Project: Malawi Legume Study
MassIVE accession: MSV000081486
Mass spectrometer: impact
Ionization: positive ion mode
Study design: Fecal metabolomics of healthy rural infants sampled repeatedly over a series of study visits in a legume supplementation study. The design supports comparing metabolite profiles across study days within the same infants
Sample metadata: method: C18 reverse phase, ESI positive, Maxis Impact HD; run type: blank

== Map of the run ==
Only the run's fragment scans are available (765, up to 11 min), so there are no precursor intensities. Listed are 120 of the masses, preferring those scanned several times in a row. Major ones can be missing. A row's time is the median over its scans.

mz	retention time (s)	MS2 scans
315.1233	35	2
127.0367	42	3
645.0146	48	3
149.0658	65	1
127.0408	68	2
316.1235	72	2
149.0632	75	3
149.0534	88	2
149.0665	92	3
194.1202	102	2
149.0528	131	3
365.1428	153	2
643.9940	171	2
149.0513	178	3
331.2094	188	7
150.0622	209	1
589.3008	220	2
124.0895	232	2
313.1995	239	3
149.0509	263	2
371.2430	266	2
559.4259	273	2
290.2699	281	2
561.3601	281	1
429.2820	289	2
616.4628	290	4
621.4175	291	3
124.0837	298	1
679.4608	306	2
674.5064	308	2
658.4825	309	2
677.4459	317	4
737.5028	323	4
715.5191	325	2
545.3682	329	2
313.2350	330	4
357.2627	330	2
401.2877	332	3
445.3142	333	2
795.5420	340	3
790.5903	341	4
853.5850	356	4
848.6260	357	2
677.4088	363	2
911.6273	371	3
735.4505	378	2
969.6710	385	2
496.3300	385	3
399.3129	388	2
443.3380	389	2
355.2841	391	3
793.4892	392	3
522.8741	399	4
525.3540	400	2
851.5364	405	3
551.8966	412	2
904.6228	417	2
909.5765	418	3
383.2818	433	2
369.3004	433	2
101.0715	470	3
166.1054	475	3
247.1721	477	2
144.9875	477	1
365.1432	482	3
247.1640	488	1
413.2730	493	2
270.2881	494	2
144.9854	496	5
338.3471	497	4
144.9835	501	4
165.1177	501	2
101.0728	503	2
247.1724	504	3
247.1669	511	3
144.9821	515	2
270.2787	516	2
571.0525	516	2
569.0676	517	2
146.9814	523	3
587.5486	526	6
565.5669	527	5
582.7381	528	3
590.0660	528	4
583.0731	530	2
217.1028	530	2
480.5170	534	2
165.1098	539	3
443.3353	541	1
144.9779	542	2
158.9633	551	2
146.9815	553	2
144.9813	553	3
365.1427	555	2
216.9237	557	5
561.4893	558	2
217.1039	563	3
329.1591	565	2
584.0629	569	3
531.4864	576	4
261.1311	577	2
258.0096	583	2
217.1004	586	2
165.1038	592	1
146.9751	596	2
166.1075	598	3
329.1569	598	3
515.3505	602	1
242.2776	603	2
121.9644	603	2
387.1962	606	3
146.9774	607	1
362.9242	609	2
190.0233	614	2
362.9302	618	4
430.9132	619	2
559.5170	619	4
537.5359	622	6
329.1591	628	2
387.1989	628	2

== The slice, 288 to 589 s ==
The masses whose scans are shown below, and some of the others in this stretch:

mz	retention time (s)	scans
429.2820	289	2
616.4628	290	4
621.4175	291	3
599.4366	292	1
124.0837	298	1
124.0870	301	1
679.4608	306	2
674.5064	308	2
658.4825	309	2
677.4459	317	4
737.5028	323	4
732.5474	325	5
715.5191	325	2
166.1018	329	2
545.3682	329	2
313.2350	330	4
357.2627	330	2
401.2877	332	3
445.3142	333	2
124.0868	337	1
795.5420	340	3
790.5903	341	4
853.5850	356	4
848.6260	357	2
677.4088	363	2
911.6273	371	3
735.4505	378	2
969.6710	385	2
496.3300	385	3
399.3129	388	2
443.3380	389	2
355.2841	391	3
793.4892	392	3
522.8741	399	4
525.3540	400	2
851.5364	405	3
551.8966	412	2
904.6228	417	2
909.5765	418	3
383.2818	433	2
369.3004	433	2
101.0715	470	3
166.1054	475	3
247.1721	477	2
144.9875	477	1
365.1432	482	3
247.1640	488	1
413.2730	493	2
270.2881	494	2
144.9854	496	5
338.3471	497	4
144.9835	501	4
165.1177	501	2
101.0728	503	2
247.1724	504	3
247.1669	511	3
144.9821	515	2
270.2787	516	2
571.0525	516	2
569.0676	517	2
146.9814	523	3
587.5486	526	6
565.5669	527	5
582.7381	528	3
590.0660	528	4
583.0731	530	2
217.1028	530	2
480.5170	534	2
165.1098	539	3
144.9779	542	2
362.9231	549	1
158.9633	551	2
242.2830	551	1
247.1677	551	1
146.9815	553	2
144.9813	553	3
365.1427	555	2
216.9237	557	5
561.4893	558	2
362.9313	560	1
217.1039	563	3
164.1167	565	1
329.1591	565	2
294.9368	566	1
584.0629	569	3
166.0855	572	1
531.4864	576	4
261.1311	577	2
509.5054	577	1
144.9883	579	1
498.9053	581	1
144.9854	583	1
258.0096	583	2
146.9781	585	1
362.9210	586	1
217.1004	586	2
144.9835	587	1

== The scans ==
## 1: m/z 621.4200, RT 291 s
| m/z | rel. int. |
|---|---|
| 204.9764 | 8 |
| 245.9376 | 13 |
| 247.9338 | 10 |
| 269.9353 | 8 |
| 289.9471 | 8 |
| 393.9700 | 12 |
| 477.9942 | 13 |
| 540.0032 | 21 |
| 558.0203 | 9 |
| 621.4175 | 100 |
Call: Composition C30H62NaO11+; not identified further. Another ion of the same compound would help confirm this.

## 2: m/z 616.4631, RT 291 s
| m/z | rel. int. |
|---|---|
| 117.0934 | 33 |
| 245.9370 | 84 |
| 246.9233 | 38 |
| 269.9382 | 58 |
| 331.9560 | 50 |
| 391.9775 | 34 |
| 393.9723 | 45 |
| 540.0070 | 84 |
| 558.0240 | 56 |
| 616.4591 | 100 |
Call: Composition C30H66NO11+; not identified further. This scan alone may not settle the call. Some main peaks are unassigned, so the spectrum may be mixed.

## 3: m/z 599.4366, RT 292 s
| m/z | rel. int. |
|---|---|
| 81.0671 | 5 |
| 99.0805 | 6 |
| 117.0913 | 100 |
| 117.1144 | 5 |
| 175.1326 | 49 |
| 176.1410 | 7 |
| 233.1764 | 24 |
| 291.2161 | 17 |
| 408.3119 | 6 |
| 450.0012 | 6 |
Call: [M+H]+ of C30H62O11; best candidate, uncertain: PPG (10), CC(O)COC(C)COC(C)COC(C)COC(C)COC(C)COC(C)COC(C)COC(C)COC(C)CO. Estimated probability 0.63.
Annotated peaks: m/z 99.0805 C6H11O+; m/z 117.0913 C6H13O2+; m/z 175.1326 C9H19O3+; m/z 233.1764 C12H25O4+; m/z 291.2161 C15H31O5+
Structure candidates for C30H62O11 [M+H]+, most likely first: 0.63 PPG (10), CC(O)COC(C)COC(C)COC(C)COC(C)COC(C)COC(C)COC(C)COC(C)COC(C)CO; 0.18 CC(O)COC(C)COC(C)COC(C)COC(C)COCC(C)OCC(C)OCC(C)OCC(C)OCC(C)O; 0.19 something else

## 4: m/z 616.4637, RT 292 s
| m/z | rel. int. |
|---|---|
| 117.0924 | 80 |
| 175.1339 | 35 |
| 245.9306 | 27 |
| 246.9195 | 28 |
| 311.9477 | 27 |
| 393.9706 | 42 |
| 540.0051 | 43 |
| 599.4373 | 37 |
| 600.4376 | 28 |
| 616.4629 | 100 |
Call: Appears at about the same time as scan 3, and together they fit one molecule, C30H62O11, as [M+H]+ there and [M+NH4]+ here. That would make the ion C30H66NO11+.

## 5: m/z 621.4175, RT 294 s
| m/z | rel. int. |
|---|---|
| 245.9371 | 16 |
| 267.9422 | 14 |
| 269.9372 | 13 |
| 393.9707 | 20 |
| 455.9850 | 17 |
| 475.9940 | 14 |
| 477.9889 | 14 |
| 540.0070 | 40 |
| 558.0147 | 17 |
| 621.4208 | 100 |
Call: Comes out with scan 3, and the two masses fit one molecule, C30H62O11, as [M+H]+ there and [M+Na]+ here. That would make the ion C30H62NaO11+.

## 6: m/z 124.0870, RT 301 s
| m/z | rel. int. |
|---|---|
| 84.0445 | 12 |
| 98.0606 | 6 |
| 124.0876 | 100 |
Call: Best ion formula, uncertain: C6H10N3+. This scan alone may not settle the call.

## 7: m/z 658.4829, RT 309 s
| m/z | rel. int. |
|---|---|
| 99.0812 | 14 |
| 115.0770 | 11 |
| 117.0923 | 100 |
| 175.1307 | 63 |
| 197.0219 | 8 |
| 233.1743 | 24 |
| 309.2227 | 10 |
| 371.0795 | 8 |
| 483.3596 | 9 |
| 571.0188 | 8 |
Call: Small ions: 117.0923 C6H13O2+, 99.0812 C6H11O+. No confident formula. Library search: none.

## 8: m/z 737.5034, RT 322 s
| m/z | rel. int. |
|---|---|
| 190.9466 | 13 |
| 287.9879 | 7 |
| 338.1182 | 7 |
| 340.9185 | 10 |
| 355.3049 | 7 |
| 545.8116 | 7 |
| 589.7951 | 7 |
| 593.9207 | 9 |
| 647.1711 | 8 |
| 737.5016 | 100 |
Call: Composition C36H74NaO13+; not identified further. Another ion of the same compound would help confirm this.

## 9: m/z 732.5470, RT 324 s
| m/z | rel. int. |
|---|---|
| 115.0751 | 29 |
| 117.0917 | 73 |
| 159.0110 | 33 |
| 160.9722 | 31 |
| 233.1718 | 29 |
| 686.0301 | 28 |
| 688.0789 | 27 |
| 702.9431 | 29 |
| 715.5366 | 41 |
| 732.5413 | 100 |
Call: Best ion formula, uncertain: C36H78NO13+. Some main peaks are unassigned, so the spectrum may be mixed.

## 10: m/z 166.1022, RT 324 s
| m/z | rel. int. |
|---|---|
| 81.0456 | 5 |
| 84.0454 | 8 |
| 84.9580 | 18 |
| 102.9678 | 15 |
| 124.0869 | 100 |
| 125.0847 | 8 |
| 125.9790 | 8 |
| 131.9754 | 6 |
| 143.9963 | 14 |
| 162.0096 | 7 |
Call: No confident formula. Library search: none.

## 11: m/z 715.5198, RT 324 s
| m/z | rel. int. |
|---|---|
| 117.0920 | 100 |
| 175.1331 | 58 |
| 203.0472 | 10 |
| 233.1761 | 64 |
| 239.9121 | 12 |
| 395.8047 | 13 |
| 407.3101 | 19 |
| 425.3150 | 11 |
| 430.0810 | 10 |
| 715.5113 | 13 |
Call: [M+H]+ of C36H74O13, probably PPG (12), CC(O)COC(C)COC(C)COC(C)COC(C)COC(C)COC(C)COC(C)COC(C)COC(C)COC(C)COC(C)CO. Estimated probability 0.85.
Annotated peaks: m/z 117.0920 C6H13O2+; m/z 175.1331 C9H19O3+; m/z 233.1761 C12H25O4+
Structure candidates for C36H74O13 [M+H]+, most likely first: 0.85 PPG (12), CC(O)COC(C)COC(C)COC(C)COC(C)COC(C)COC(C)COC(C)COC(C)COC(C)COC(C)COC(C)CO; 0.15 something else

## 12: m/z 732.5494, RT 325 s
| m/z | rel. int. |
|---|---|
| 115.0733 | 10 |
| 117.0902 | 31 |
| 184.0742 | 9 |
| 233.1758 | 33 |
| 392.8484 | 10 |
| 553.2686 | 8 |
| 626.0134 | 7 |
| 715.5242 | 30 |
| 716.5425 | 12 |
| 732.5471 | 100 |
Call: Elutes with scan 11, and the two masses fit one molecule, C36H74O13, as [M+H]+ there and [M+NH4]+ here. The ion is then C36H78NO13+.

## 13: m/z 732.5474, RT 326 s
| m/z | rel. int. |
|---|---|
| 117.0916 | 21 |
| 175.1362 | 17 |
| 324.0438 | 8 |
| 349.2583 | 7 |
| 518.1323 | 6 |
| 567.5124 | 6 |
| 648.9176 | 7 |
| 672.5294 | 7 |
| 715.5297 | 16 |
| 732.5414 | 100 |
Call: Elutes with scan 11, and the two masses fit one molecule, C36H74O13, as [M+H]+ there and [M+NH4]+ here. The ion is then C36H78NO13+.

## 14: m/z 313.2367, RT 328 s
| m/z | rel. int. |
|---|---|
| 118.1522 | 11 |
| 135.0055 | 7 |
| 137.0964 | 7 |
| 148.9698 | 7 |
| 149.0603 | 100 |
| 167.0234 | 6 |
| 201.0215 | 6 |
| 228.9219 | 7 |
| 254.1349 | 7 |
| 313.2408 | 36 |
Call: Likely formula C18H32O4 ([M+H]+, ion C18H33O4+). This scan alone may not settle the call. Estimated probability 0.71.
Annotated peaks: m/z 137.0964 C9H13O+; m/z 149.0603 C9H9O2+; m/z 313.2408 precursor

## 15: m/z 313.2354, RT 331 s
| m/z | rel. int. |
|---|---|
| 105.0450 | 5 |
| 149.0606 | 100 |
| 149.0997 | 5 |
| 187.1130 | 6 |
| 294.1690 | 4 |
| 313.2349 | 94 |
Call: Best ion formula, uncertain: C18H33O4+. This scan alone may not settle the call. Estimated probability 0.82.
Annotated peaks: m/z 149.0606 C9H9O2+; m/z 313.2349 precursor

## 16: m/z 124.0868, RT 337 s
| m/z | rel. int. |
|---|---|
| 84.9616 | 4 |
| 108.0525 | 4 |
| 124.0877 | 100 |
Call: Composition C6H10N3+; not identified further. This scan alone may not settle the call.

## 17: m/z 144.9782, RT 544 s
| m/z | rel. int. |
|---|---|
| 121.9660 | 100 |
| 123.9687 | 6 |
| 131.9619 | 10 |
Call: Likely inorganic or metal-containing ion. Estimated probability 0.80.

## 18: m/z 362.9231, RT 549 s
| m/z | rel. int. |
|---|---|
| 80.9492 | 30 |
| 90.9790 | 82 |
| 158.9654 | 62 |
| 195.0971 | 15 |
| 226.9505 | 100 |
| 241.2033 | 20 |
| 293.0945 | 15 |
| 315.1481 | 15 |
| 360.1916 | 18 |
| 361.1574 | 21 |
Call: Likely salt cluster ion. This scan alone may not settle the call. Estimated probability 0.53.

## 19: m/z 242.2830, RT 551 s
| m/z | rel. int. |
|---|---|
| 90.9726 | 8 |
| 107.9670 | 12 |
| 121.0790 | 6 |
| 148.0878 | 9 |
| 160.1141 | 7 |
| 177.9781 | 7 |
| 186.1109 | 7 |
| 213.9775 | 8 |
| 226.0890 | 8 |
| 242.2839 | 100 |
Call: Best ion formula, uncertain: C16H36N+. This scan alone may not settle the call.

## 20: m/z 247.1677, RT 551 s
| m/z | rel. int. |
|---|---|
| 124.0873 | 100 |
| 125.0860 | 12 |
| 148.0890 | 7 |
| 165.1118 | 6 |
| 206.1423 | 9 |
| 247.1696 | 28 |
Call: Best ion formula, uncertain: C12H19N6+. This scan alone may not settle the call. Estimated probability 0.80.
Annotated peaks: m/z 124.0873 C6H10N3+; m/z 247.1696 precursor

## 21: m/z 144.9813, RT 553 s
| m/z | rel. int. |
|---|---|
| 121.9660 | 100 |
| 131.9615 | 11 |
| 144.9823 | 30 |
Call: Likely inorganic or metal-containing ion. Estimated probability 0.80.

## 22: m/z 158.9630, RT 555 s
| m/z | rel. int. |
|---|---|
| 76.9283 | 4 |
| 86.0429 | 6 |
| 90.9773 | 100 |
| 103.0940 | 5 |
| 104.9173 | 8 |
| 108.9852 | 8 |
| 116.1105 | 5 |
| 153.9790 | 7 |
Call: Likely salt cluster ion. This scan alone may not settle the call. Estimated probability 0.79.

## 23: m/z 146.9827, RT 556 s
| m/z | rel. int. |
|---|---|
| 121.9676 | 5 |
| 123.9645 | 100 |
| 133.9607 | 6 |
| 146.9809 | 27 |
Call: Likely inorganic or metal-containing ion. Estimated probability 0.80.

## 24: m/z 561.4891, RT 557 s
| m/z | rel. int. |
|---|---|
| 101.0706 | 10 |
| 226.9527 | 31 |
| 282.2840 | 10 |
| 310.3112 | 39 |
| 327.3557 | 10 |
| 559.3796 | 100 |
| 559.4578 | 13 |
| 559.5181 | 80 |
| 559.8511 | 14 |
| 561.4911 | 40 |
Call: Best ion formula, uncertain: C34H66NaO4+. Another ion of the same compound would help confirm this. Some main peaks are unassigned, so the spectrum may be mixed.

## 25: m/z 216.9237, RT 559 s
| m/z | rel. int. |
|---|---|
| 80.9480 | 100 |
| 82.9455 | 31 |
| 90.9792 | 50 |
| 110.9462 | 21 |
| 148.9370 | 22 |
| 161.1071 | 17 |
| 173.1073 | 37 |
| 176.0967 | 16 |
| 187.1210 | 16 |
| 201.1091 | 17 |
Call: Likely salt cluster ion: C2O2ClF3Na3+. This scan alone may not settle the call. Estimated probability 0.95.

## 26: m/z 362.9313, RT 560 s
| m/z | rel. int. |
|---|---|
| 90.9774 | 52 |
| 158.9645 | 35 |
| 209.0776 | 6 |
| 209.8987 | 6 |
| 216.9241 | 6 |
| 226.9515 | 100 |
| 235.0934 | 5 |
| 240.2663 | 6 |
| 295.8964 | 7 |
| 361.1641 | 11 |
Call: Likely inorganic or metal-containing ion. Estimated probability 0.80.

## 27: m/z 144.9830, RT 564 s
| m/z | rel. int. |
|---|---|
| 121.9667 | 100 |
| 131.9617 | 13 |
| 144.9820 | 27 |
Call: Best ion formula, uncertain: C5H2N2NaS+. This spectrum alone may not be enough to confirm it. Some main peaks are unassigned, so the spectrum may be mixed.

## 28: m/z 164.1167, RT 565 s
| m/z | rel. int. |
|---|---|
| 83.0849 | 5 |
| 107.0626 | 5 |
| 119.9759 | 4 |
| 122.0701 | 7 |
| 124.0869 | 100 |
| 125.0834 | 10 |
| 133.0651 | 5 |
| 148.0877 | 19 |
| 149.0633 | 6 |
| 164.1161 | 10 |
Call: Likely formula C9H13N3 ([M+H]+, ion C9H14N3+). Estimated probability 0.87.
Annotated peaks: m/z 83.0849 C6H11+ loss of C3H3N3; m/z 122.0701 C6H8N3+ loss of C3H6; m/z 124.0869 C6H10N3+ loss of C3H4; m/z 148.0877 C8H10N3+ loss of CH4

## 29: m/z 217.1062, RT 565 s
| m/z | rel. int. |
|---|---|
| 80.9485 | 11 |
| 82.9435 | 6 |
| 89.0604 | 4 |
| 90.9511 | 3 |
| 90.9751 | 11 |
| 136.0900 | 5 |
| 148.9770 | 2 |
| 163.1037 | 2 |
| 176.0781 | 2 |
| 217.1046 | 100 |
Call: Likely inorganic or metal-containing ion. This scan alone may not settle the call. Estimated probability 0.61.

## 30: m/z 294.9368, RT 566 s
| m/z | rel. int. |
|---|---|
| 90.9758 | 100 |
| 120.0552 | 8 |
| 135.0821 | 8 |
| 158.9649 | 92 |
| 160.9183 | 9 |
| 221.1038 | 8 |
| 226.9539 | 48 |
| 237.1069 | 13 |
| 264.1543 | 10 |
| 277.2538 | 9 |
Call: Likely salt cluster ion. Estimated probability 0.80.

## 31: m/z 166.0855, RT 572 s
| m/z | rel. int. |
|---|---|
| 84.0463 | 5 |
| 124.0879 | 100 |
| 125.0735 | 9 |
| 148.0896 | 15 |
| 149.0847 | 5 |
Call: Best ion formula, uncertain: C9H12NO2+. This scan alone may not settle the call. Estimated probability 0.78.

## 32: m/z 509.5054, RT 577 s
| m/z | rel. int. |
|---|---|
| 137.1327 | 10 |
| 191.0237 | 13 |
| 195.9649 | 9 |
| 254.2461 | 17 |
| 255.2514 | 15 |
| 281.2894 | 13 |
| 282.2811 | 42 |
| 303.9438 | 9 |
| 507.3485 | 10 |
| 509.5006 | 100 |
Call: Composition C32H65N2O2+; not identified further. This scan alone may not settle the call.

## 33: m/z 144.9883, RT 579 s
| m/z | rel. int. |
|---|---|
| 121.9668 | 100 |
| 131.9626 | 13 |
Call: Likely inorganic or metal-containing ion. Estimated probability 0.80.

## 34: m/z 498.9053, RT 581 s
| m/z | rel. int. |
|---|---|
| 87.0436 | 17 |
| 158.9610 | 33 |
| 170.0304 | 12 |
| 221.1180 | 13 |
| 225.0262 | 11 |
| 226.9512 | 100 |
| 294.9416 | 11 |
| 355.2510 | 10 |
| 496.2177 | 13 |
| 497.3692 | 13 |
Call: Small ions: 87.0436 C4H7O2+. No confident formula. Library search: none.

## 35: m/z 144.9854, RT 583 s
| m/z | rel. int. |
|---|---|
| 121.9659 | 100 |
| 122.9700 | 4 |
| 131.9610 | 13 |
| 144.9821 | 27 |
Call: Best ion formula, uncertain: C5H2N2NaS+. Some main peaks are unassigned, so the spectrum may be mixed.

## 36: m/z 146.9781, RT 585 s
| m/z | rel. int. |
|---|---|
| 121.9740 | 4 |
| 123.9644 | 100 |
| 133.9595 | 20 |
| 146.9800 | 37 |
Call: Likely inorganic or metal-containing ion. Estimated probability 0.80.

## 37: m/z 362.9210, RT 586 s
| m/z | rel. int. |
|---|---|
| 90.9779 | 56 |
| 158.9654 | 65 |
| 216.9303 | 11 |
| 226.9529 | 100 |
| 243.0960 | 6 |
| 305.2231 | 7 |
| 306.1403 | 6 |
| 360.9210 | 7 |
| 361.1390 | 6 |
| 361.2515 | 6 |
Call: Likely inorganic or metal-containing ion. Estimated probability 0.80.

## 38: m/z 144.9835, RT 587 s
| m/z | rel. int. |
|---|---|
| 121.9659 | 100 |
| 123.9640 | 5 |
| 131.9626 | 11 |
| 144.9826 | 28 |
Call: Best ion formula, uncertain: C5H2N2NaS+. This scan alone may not settle the call. Some main peaks are unassigned, so the spectrum may be mixed.

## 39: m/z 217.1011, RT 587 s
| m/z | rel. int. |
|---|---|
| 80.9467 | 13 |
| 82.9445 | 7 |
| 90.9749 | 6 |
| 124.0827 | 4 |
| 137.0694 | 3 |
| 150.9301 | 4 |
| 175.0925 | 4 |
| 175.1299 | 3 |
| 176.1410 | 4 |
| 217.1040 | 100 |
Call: Likely inorganic or metal-containing ion. This scan alone may not settle the call. Estimated probability 0.77.

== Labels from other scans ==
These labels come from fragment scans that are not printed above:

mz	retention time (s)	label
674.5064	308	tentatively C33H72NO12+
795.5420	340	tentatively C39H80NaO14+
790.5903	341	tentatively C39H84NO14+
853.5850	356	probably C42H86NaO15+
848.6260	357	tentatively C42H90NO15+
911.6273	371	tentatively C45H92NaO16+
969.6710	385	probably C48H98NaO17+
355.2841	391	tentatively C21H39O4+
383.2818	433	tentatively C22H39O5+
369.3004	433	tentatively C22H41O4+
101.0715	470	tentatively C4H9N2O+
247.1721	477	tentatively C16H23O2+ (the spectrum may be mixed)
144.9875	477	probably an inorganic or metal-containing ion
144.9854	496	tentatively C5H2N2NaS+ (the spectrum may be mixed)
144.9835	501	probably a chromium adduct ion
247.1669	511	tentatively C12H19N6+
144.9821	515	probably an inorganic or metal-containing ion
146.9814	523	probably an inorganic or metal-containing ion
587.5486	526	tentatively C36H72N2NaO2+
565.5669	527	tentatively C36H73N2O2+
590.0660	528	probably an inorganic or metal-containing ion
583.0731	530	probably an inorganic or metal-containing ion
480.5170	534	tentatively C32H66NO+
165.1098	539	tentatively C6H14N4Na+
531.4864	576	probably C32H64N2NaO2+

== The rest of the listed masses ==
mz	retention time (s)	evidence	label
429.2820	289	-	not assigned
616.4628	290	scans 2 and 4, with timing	probably [M+NH4]+ of the molecule that gives 599.4366 (tentatively PPG (10)), usually a lab contaminant
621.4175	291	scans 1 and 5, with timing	probably [M+Na]+ of the molecule that gives 599.4366 (tentatively PPG (10)), usually a lab contaminant
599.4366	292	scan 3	tentatively PPG (10), C30H62O11 [M+H]+, usually a lab contaminant
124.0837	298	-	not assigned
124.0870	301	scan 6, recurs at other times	tentatively C6H10N3+ (perhaps background, or a peak's tail)
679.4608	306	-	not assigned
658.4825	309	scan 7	not assigned
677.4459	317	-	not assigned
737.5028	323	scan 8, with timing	probably [M+Na]+ of the molecule that gives 715.5191 (likely PPG (12)), usually a lab contaminant
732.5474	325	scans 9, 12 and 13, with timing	probably [M+NH4]+ of the molecule that gives 715.5191 (likely PPG (12)), usually a lab contaminant
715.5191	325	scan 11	likely PPG (12), C36H74O13 [M+H]+, usually a lab contaminant
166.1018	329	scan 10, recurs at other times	not assigned (perhaps background, or a peak's tail)
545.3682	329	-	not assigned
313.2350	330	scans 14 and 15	probably C18H32O4 [M+H]+
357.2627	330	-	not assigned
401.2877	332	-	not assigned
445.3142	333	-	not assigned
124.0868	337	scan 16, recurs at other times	probably C6H10N3+ (perhaps background, or a peak's tail)
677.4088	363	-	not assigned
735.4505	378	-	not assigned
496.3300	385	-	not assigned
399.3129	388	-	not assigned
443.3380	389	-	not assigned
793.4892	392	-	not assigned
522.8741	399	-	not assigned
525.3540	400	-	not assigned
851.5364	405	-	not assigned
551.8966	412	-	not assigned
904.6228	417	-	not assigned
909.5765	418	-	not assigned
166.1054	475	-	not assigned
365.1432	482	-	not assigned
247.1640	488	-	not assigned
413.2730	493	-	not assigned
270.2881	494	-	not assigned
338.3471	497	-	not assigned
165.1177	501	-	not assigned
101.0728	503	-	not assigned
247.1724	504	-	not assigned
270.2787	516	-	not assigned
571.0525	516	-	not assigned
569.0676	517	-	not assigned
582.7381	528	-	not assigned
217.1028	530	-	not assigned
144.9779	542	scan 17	probably an inorganic or metal-containing ion
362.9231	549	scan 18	probably a salt cluster ion
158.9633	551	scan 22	probably a salt cluster ion
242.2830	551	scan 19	tentatively C16H36N+
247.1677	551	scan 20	tentatively C12H19N6+
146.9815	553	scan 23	probably an inorganic or metal-containing ion
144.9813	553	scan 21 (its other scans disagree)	probably an inorganic or metal-containing ion
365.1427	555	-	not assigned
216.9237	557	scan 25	probably a salt cluster ion
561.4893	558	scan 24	tentatively C34H66NaO4+ (the spectrum may be mixed)
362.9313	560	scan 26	probably an inorganic or metal-containing ion
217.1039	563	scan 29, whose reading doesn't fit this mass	not assigned
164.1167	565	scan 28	probably C9H13N3 [M+H]+
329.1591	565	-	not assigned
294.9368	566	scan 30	probably a salt cluster ion
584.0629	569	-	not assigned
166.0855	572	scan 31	tentatively C9H12NO2+
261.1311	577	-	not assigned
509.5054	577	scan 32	probably C32H65N2O2+
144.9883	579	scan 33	probably an inorganic or metal-containing ion
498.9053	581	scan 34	not assigned
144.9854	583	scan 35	tentatively C5H2N2NaS+ (the spectrum may be mixed)
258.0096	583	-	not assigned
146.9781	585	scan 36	probably an inorganic or metal-containing ion
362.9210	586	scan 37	probably an inorganic or metal-containing ion
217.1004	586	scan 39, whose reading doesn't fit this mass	not assigned
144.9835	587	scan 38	tentatively C5H2N2NaS+ (the spectrum may be mixed)

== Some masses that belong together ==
- At 292 s, 3 masses probably come from one molecule, tentatively PPG (10) (C30H62O11), usually a lab contaminant: 599.4366 [M+H]+, 621.4175 [M+Na]+ and 616.4628 [M+NH4]+.
- At 325 s, 3 masses probably come from one molecule, likely PPG (12) (C36H74O13), usually a lab contaminant: 715.5191 [M+H]+, 737.5028 [M+Na]+ and 732.5474 [M+NH4]+.